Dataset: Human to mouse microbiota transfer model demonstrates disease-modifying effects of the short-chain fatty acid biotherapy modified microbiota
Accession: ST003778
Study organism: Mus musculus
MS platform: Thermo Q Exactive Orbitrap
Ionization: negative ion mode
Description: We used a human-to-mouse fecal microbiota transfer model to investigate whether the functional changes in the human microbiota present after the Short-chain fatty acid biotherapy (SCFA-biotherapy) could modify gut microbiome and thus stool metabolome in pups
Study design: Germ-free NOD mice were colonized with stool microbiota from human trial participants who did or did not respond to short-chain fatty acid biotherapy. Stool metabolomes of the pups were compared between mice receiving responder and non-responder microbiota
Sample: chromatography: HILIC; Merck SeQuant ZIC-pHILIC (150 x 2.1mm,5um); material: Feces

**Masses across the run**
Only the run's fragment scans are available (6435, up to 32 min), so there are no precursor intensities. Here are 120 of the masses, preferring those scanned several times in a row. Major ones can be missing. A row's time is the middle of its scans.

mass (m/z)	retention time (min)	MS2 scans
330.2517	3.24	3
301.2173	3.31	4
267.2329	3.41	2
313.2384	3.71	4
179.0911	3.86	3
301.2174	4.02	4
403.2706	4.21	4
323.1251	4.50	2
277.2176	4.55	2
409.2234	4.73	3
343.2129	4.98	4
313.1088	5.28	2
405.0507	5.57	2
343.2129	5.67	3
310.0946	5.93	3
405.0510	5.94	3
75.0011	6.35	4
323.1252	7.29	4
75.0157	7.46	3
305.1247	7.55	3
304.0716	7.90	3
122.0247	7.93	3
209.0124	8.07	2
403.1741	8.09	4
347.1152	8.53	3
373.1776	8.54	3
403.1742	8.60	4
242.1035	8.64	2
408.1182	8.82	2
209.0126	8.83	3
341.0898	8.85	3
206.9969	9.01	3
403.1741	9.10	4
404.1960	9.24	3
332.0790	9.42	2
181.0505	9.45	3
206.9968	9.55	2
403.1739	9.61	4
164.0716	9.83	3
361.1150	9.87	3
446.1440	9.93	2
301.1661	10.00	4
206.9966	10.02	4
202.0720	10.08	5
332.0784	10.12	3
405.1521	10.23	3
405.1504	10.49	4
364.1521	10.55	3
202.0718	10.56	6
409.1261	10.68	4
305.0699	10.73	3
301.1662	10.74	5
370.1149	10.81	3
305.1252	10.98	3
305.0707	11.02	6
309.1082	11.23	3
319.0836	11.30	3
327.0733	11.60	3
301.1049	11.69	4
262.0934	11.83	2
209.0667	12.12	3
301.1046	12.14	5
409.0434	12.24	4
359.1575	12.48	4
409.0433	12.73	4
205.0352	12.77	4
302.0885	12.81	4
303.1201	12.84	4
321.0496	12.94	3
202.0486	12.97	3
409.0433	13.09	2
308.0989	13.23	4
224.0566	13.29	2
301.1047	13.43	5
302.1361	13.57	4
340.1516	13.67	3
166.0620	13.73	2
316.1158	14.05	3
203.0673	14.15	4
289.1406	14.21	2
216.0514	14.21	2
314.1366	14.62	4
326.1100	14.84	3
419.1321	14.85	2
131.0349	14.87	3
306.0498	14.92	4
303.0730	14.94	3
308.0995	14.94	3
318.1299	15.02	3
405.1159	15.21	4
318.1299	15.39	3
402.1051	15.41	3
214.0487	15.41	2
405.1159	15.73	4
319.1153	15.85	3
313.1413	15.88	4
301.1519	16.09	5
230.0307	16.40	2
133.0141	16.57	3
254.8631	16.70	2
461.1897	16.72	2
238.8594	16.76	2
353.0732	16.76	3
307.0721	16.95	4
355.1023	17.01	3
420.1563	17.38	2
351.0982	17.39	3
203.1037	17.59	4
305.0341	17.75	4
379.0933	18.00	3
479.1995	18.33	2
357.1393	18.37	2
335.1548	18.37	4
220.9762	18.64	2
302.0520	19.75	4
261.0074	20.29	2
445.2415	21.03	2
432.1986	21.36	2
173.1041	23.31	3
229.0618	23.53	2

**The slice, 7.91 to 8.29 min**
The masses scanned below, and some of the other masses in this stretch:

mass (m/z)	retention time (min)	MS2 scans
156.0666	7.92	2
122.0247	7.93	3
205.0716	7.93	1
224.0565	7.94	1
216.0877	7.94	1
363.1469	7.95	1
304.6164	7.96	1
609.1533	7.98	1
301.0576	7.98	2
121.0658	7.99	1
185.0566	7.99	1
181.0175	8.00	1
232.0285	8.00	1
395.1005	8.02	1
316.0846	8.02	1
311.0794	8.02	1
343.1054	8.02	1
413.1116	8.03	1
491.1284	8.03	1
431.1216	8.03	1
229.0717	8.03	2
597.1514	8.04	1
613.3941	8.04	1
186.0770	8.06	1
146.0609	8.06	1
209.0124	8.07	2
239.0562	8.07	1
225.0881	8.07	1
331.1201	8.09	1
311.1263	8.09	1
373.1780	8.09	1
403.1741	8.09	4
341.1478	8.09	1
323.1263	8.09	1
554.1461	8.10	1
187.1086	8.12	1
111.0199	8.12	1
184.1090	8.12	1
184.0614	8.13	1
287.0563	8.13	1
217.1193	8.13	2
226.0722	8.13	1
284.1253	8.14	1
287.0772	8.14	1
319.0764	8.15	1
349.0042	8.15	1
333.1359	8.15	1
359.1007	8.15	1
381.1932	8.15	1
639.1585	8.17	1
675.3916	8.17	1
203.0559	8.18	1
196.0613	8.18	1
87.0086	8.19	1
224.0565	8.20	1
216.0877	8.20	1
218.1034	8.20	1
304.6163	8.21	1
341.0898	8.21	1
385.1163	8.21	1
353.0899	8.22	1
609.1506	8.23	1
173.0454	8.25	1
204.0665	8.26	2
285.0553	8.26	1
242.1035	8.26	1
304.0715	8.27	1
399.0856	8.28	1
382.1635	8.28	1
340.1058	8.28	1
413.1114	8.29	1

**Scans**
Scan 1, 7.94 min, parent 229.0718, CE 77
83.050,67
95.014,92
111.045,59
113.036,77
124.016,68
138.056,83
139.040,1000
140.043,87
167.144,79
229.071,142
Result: Likely formula C10H14O6 ([M-H]-, ion C10H13O6-).
Annotated peaks:
229.071 C10H13O6- precursor
139.040 C7H7O3- loss of C3H6O3
111.045 C6H7O2-
95.014 C5H3O2-
83.050 C5H7O-

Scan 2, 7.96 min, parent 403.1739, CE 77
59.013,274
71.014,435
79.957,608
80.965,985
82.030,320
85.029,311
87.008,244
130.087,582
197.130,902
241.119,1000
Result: Small ions: 130.087 C6H12NO2-, 87.008 C3H3O3-, 85.029 C4H5O2-, 82.030 C4H4NO-, 71.014 C3H3O2-, 59.013 C2H3O2-. Ranked ion formulas (unconfirmed): C18H31N2O4S2-, score 0.23. The spectrum may be mixed.

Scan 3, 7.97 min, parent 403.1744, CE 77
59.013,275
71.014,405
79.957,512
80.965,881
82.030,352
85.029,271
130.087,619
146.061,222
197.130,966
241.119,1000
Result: Small ions: 130.087 C6H12NO2-, 85.029 C4H5O2-, 82.030 C4H4NO-, 71.014 C3H3O2-, 59.013 C2H3O2-. The spectrum may be mixed.

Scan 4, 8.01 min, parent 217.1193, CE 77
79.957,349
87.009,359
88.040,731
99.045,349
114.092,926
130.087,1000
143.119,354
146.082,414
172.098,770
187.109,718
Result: Composition C9H17N2O4-; not identified further. Class: Carboxylic acids and derivatives.
Annotated peaks:
187.109 C8H15N2O3- loss of CH2O
172.098 C8H14NO3- loss of CH3NO
146.082 C6H12NO3- loss of C3H5NO
143.119 C7H15N2O- loss of C2H2O3
130.087 C6H12NO2- loss of C3H5NO2
114.092 C6H12NO-
99.045 C5H7O2-
88.040 C3H6NO2-
87.009 C3H3O3-

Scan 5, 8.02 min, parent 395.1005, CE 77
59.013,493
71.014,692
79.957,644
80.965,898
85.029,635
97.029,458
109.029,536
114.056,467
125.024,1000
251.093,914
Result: Small ions: 125.024 C6H5O3-, 114.056 C5H8NO2-, 109.029 C6H5O2-, 97.029 C5H5O2-, 85.029 C4H5O2-, 71.014 C3H3O2-, 59.013 C2H3O2-.

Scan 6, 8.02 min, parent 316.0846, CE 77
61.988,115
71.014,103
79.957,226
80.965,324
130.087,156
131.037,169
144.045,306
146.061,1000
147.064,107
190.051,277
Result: Small ions: 130.087 C6H12NO2-, 71.014 C3H3O2-. Ranked ion formulas (unconfirmed): C13H18NO6S-, score 0.15.

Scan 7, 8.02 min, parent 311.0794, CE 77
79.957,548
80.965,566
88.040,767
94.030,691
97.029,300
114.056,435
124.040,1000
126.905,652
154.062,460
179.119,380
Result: Small ions: 154.062 C6H8N3O2-, 124.040 C6H6NO2-, 114.056 C5H8NO2-, 97.029 C5H5O2-, 94.030 C5H4NO-, 88.040 C3H6NO2-. The spectrum may be mixed.

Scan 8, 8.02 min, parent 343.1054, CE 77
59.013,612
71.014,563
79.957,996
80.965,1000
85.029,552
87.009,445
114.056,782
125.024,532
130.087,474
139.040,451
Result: Small ions: 139.040 C7H7O3-, 130.087 C6H12NO2-, 125.024 C6H5O3-, 114.056 C5H8NO2-, 87.009 C3H3O3-, 85.029 C4H5O2-, 71.014 C3H3O2-, 59.013 C2H3O2-. The spectrum may be mixed.

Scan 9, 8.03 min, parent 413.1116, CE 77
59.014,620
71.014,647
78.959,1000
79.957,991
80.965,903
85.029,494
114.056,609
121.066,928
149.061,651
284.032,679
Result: Small ions: 121.066 C8H9O-, 114.056 C5H8NO2-, 85.029 C4H5O2-, 71.014 C3H3O2-, 59.014 C2H3O2-.

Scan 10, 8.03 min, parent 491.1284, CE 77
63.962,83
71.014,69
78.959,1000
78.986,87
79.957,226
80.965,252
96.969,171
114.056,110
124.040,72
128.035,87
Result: Small ions: 128.035 C5H6NO3-, 124.040 C6H6NO2-, 114.056 C5H8NO2-, 71.014 C3H3O2-.

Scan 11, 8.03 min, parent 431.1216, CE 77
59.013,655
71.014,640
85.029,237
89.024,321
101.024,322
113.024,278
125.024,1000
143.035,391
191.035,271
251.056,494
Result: Ranked ion formulas (unconfirmed): C15H27O12S-, score 0.58. The first would be C15H28O12S as [M-H]-. If C15H27O12S-: fragment formulas: 251.056 C12H11O6-, 191.035 C10H7O4-, 143.035 C6H7O4-, 125.024 C6H5O3-, 113.024 C5H5O3-, 101.024 C4H5O3-, 89.024 C3H5O3-, 85.029 C4H5O2-, 71.014 C3H3O2-, 59.013 C2H3O2-.

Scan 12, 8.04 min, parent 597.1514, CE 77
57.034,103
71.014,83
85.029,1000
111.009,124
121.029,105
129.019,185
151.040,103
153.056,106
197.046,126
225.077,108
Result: Small ions: 153.056 C8H9O3-, 129.019 C5H5O4-, 111.009 C5H3O3-, 85.029 C4H5O2-, 71.014 C3H3O2-, 57.034 C3H5O-. Ranked ion formulas (unconfirmed): C32H25N2O10-, score 0.24.

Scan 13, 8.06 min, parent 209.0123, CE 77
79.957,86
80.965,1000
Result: Likely formula C6H10O6S ([M-H]-, ion C6H9O6S-).
Annotated peaks:
80.965 HO3S-

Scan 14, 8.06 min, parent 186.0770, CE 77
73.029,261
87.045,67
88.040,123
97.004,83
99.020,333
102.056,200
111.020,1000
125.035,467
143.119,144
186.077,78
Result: Best ion formula, uncertain: C8H12NO4-. Some main peaks are unassigned, so the spectrum may be mixed.

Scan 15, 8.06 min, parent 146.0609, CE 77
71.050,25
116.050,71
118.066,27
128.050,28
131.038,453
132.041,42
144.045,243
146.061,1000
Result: Composition C9H8NO-; not identified further.
Annotated peaks:
146.061 C9H8NO- precursor
131.038 C8H5NO-•
128.050 C9H6N- loss of H2O
118.066 C8H8N- loss of CO
116.050 C8H6N- loss of CH2O

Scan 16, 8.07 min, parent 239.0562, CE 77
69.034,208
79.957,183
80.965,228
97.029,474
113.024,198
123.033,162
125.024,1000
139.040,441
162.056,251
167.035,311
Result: Likely formula C11H12O6 ([M-H]-, ion C11H11O6-).
Annotated peaks:
167.035 C8H7O4- loss of C3H4O2
139.040 C7H7O3-
125.024 C6H5O3-
113.024 C5H5O3-
97.029 C5H5O2-
69.034 C4H5O-

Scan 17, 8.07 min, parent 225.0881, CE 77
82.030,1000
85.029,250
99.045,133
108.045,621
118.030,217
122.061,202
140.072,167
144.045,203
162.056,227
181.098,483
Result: Composition C10H13N2O4-; not identified further. Class: Carboxylic acids and derivatives.
Annotated peaks:
181.098 C9H13N2O2- loss of CO2
162.056 C9H8NO2- loss of CH5NO2
144.045 C9H6NO-
140.072 C7H10NO2- loss of C3H3NO2
122.061 C7H8NO-
118.030 C7H4NO-
108.045 C6H6NO-
99.045 C5H7O2-
85.029 C4H5O2-
82.030 C4H4NO-

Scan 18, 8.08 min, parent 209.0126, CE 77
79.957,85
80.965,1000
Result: Likely formula C6H10O6S ([M-H]-, ion C6H9O6S-).
Annotated peaks:
80.965 HO3S-

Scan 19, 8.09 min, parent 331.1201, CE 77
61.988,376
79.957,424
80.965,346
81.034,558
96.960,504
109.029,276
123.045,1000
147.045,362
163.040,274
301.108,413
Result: Small ions: 123.045 C7H7O2-, 109.029 C6H5O2-, 81.034 C5H5O-.

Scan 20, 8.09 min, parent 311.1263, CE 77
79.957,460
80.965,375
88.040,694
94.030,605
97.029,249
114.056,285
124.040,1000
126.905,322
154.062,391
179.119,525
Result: Small ions: 154.062 C6H8N3O2-, 124.040 C6H6NO2-, 114.056 C5H8NO2-, 97.029 C5H5O2-, 94.030 C5H4NO-, 88.040 C3H6NO2-. Ranked ion formulas (unconfirmed): C15H15N6O2-, score 0.30. The spectrum may be mixed.

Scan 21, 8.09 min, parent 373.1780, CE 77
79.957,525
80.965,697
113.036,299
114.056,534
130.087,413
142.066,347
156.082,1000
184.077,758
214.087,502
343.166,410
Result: Neutral losses: CH2O to 343.166. Small ions: 156.082 C11H10N-, 142.066 C10H8N-, 130.087 C6H12NO2-, 114.056 C5H8NO2-, 113.036 C4H5N2O2-.

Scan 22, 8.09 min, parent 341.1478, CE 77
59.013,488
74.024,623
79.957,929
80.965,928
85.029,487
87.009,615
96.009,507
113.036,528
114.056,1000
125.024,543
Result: Small ions: 125.024 C6H5O3-, 114.056 C5H8NO2-, 113.036 C4H5N2O2-, 96.009 C4H2NO2-, 87.009 C3H3O3-, 85.029 C4H5O2-, 74.024 C2H4NO2-, 59.013 C2H3O2-. Possible markers: 74.024 (glycinate). The spectrum may be mixed.

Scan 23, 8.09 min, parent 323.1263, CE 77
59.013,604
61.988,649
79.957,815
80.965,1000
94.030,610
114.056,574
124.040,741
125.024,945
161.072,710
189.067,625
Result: Small ions: 125.024 C6H5O3-, 124.040 C6H6NO2-, 114.056 C5H8NO2-, 94.030 C5H4NO-, 59.013 C2H3O2-. The spectrum may be mixed.

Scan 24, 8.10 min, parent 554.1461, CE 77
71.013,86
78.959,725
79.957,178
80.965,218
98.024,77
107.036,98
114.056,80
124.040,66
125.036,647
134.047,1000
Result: Small ions: 134.047 C5H4N5-, 125.036 C5H5N2O2-, 124.040 C6H6NO2-, 114.056 C5H8NO2-, 107.036 C4H3N4-, 98.024 C4H4NO2-, 71.013 C3H3O2-. Possible markers: 134.047 (deprotonated adenine).

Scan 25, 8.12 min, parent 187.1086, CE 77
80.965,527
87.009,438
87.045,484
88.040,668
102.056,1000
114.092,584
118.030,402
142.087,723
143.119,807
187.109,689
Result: Likely formula C8H16N2O3 ([M-H]-, ion C8H15N2O3-). Class: Carboxylic acids and derivatives.
Chance of each structure for C8H16N2O3 [M-H]-:
Val-L-Ala, CC(NC(=O)C(N)C(C)C)C(=O)O (0.08)
CCCNC(C)C(=O)NCC(=O)O (in silico) (0.05)
other (0.87)
Annotated peaks:
187.109 C8H15N2O3- precursor
143.119 C7H15N2O- loss of CO2
142.087 C7H12NO2- loss of CH3NO
114.092 C6H12NO- loss of C2H3NO2
102.056 C4H8NO2- loss of C4H7NO
88.040 C3H6NO2- loss of C5H9NO
87.045 C4H7O2-
87.009 C3H3O3-

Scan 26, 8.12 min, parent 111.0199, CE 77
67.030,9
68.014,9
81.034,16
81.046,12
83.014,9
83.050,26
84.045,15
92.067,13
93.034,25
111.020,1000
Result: Likely formula C4H4N2O2 ([M-H]-, ion C4H3N2O2-).

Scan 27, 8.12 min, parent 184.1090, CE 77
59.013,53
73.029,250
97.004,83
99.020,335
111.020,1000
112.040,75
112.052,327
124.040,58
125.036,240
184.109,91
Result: Likely formula C8H15N3O2 ([M-H]-, ion C8H14N3O2-). The spectrum may be mixed.
Annotated peaks:
184.109 C8H14N3O2- precursor
125.036 C5H5N2O2- loss of C3H9N
124.040 C6H6NO2- loss of C2H8N2
112.052 C4H6N3O- loss of C4H8O
112.040 C5H6NO2- loss of C3H8N2
111.020 C4H3N2O2- loss of C4H11N
99.020 C3H3N2O2- loss of C5H11N
97.004 C3HN2O2- loss of C5H13N
73.029 C3H5O2-
59.013 C2H3O2-

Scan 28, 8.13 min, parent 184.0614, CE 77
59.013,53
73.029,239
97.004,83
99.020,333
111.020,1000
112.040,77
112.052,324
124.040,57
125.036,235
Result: Best ion formula, uncertain: C8H10NO4-. Some main peaks are unassigned, so the spectrum may be mixed. The spectrum may be mixed.

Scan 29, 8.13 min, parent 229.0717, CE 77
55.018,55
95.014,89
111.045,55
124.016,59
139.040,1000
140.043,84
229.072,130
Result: Likely formula C10H14O6 ([M-H]-, ion C10H13O6-).
Annotated peaks:
229.072 C10H13O6- precursor
139.040 C7H7O3- loss of C3H6O3
111.045 C6H7O2-
95.014 C5H3O2-
55.018 C3H3O-

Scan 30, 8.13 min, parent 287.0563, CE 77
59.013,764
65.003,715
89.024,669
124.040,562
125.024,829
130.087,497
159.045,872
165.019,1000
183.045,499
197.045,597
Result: Likely formula C15H12O6 ([M-H]-, ion C15H11O6-).
Annotated peaks:
183.045 C12H7O2-
165.019 C8H5O4-
159.045 C10H7O2-
125.024 C6H5O3-
89.024 C3H5O3-
65.003 C4HO-
59.013 C2H3O2-

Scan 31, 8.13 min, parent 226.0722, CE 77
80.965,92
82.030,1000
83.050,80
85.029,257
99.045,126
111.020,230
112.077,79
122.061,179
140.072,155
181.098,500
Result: Likely formula C10H13NO5 ([M-H]-, ion C10H12NO5-).
Annotated peaks:
140.072 C7H10NO2- loss of C3H2O3
122.061 C7H8NO-
112.077 C6H10NO-
99.045 C5H7O2-
85.029 C4H5O2-
83.050 C5H7O-
82.030 C4H4NO-

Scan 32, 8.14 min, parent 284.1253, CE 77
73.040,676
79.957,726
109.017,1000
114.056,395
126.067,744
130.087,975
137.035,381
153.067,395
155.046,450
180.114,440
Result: Ranked ion formulas (unconfirmed): C12H18N3O5-, score 0.65. The first would be C12H19N3O5 as [M-H]-. If C12H18N3O5-: fragment formulas: 180.114 C9H14N3O-, 155.046 C6H7N2O3-, 153.067 C7H9N2O2-, 137.035 C6H5N2O2-, 130.087 C6H12NO2-, 126.067 C5H8N3O-, 114.056 C5H8NO2-, 73.040 C2H5N2O-.

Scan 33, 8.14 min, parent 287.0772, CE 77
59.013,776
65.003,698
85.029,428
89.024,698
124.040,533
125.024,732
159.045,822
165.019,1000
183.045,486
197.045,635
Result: Composition C12H15O8-; not identified further.
Annotated peaks:
197.045 C9H9O5- loss of C3H6O3
165.019 C8H5O4-
159.045 C10H7O2-
125.024 C6H5O3-
89.024 C3H5O3-
85.029 C4H5O2-
65.003 C4HO-
59.013 C2H3O2-

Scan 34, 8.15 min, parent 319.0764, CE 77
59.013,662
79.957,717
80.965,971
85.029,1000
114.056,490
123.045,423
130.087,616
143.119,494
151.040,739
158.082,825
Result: Small ions: 158.082 C7H12NO3-, 130.087 C6H12NO2-, 123.045 C7H7O2-, 114.056 C5H8NO2-, 85.029 C4H5O2-, 59.013 C2H3O2-. Ranked ion formulas (unconfirmed): C15H15N2O4S-, score 0.25. The spectrum may be mixed.

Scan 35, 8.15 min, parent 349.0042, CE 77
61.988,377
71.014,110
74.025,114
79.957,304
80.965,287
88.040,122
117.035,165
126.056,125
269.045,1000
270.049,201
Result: Small ions: 126.056 C6H8NO2-, 88.040 C3H6NO2-, 74.025 C2H4NO2-, 71.014 C3H3O2-. The spectrum may be mixed.

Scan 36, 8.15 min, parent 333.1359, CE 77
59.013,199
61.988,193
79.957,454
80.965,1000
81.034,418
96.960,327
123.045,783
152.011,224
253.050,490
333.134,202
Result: Best ion formula, uncertain: C18H21O6-. The spectrum may be mixed.
Annotated peaks:
333.134 C18H21O6- precursor
253.050 C15H9O4-
152.011 C7H4O4-•
123.045 C7H7O2-
81.034 C5H5O-
59.013 C2H3O2-

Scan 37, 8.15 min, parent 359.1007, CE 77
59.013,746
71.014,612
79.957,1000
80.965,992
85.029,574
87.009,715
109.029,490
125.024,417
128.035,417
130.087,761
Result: Small ions: 130.087 C6H12NO2-, 128.035 C5H6NO3-, 125.024 C6H5O3-, 109.029 C6H5O2-, 87.009 C3H3O3-, 85.029 C4H5O2-, 71.014 C3H3O2-, 59.013 C2H3O2-. The spectrum may be mixed.

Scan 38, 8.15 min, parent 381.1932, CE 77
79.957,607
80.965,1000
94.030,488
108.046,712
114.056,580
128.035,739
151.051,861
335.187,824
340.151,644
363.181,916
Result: Neutral losses: H2O to 363.181, CH2O2 to 335.187. Small ions: 128.035 C5H6NO3-, 114.056 C5H8NO2-, 108.046 C6H6NO-, 94.030 C5H4NO-. The spectrum may be mixed.

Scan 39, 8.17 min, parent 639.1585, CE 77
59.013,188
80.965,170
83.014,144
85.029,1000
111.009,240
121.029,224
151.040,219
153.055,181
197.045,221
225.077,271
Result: Small ions: 153.055 C8H9O3-, 111.009 C5H3O3-, 85.029 C4H5O2-, 83.014 C4H3O2-, 59.013 C2H3O2-.

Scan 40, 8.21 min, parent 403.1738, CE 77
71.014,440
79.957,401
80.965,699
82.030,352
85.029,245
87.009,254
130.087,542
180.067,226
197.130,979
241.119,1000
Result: Small ions: 130.087 C6H12NO2-, 87.009 C3H3O3-, 85.029 C4H5O2-, 82.030 C4H4NO-, 71.014 C3H3O2-. Ranked ion formulas (unconfirmed): C18H31N2O4S2-, score 0.27. The spectrum may be mixed.

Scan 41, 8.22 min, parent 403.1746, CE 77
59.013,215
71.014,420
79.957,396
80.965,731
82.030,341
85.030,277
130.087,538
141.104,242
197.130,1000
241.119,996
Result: Small ions: 141.104 C7H13N2O-, 130.087 C6H12NO2-, 85.030 C4H5O2-, 82.030 C4H4NO-, 71.014 C3H3O2-, 59.013 C2H3O2-. The spectrum may be mixed.

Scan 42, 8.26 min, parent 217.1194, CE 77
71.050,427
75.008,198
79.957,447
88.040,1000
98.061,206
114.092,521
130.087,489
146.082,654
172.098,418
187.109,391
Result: Composition C9H17N2O4-; not identified further. Class: Carboxylic acids and derivatives.
Annotated peaks:
187.109 C8H15N2O3- loss of CH2O
172.098 C8H14NO3- loss of CH3NO
146.082 C6H12NO3- loss of C3H5NO
130.087 C6H12NO2- loss of C3H5NO2
114.092 C6H12NO-
98.061 C5H8NO-
88.040 C3H6NO2-
75.008 C2H3O3-
71.050 C4H7O-

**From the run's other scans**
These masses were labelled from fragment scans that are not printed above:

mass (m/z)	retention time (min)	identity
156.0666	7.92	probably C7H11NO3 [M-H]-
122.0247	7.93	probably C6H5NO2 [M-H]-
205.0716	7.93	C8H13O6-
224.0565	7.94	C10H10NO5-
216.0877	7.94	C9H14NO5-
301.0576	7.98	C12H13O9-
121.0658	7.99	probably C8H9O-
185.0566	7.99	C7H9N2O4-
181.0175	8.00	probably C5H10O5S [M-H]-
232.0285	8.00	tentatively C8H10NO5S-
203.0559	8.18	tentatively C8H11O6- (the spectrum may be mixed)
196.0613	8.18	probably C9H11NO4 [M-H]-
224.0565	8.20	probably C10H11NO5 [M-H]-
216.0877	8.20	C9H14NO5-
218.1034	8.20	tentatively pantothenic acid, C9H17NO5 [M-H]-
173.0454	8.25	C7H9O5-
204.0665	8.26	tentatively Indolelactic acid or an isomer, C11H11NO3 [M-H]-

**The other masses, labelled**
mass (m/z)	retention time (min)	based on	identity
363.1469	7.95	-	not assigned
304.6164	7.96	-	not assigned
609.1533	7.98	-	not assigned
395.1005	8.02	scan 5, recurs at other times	not assigned (perhaps background, or a peak's tail)
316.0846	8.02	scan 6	not assigned
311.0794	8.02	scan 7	not assigned
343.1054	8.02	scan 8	not assigned
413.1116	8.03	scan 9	not assigned
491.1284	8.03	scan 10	not assigned
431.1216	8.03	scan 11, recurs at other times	not assigned (perhaps background, or a peak's tail)
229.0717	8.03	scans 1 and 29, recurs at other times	probably C10H14O6 [M-H]- (perhaps background, or a peak's tail)
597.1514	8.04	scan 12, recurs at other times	not assigned (perhaps background, or a peak's tail)
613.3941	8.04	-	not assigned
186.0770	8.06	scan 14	tentatively C8H12NO4- (the spectrum may be mixed)
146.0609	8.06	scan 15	C9H8NO-
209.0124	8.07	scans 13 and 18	probably C6H10O6S [M-H]-
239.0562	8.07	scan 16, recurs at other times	probably C11H12O6 [M-H]- (perhaps background, or a peak's tail)
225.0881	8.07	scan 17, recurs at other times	C10H13N2O4- (perhaps background, or a peak's tail)
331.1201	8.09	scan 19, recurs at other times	not assigned (perhaps background, or a peak's tail)
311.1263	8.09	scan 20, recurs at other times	not assigned (perhaps background, or a peak's tail)
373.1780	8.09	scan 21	not assigned
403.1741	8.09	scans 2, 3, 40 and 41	not assigned
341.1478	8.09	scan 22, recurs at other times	not assigned (perhaps background, or a peak's tail)
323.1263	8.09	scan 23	not assigned
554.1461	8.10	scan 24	not assigned
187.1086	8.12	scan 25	probably C8H16N2O3 [M-H]-
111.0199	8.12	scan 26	probably C4H4N2O2 [M-H]-
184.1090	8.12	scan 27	probably C8H15N3O2 [M-H]- (the spectrum may be mixed)
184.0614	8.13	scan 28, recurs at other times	tentatively C8H10NO4- (the spectrum may be mixed) (perhaps background, or a peak's tail)
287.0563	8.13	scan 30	probably C15H12O6 [M-H]-
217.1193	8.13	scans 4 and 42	C9H17N2O4-
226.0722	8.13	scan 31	probably C10H13NO5 [M-H]-
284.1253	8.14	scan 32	not assigned
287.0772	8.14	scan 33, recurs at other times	C12H15O8- (perhaps background, or a peak's tail)
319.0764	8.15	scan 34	not assigned
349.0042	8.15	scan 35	not assigned
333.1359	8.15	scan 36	tentatively C18H21O6- (the spectrum may be mixed)
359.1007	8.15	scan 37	not assigned
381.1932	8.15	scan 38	not assigned
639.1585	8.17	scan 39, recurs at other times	not assigned (perhaps background, or a peak's tail)
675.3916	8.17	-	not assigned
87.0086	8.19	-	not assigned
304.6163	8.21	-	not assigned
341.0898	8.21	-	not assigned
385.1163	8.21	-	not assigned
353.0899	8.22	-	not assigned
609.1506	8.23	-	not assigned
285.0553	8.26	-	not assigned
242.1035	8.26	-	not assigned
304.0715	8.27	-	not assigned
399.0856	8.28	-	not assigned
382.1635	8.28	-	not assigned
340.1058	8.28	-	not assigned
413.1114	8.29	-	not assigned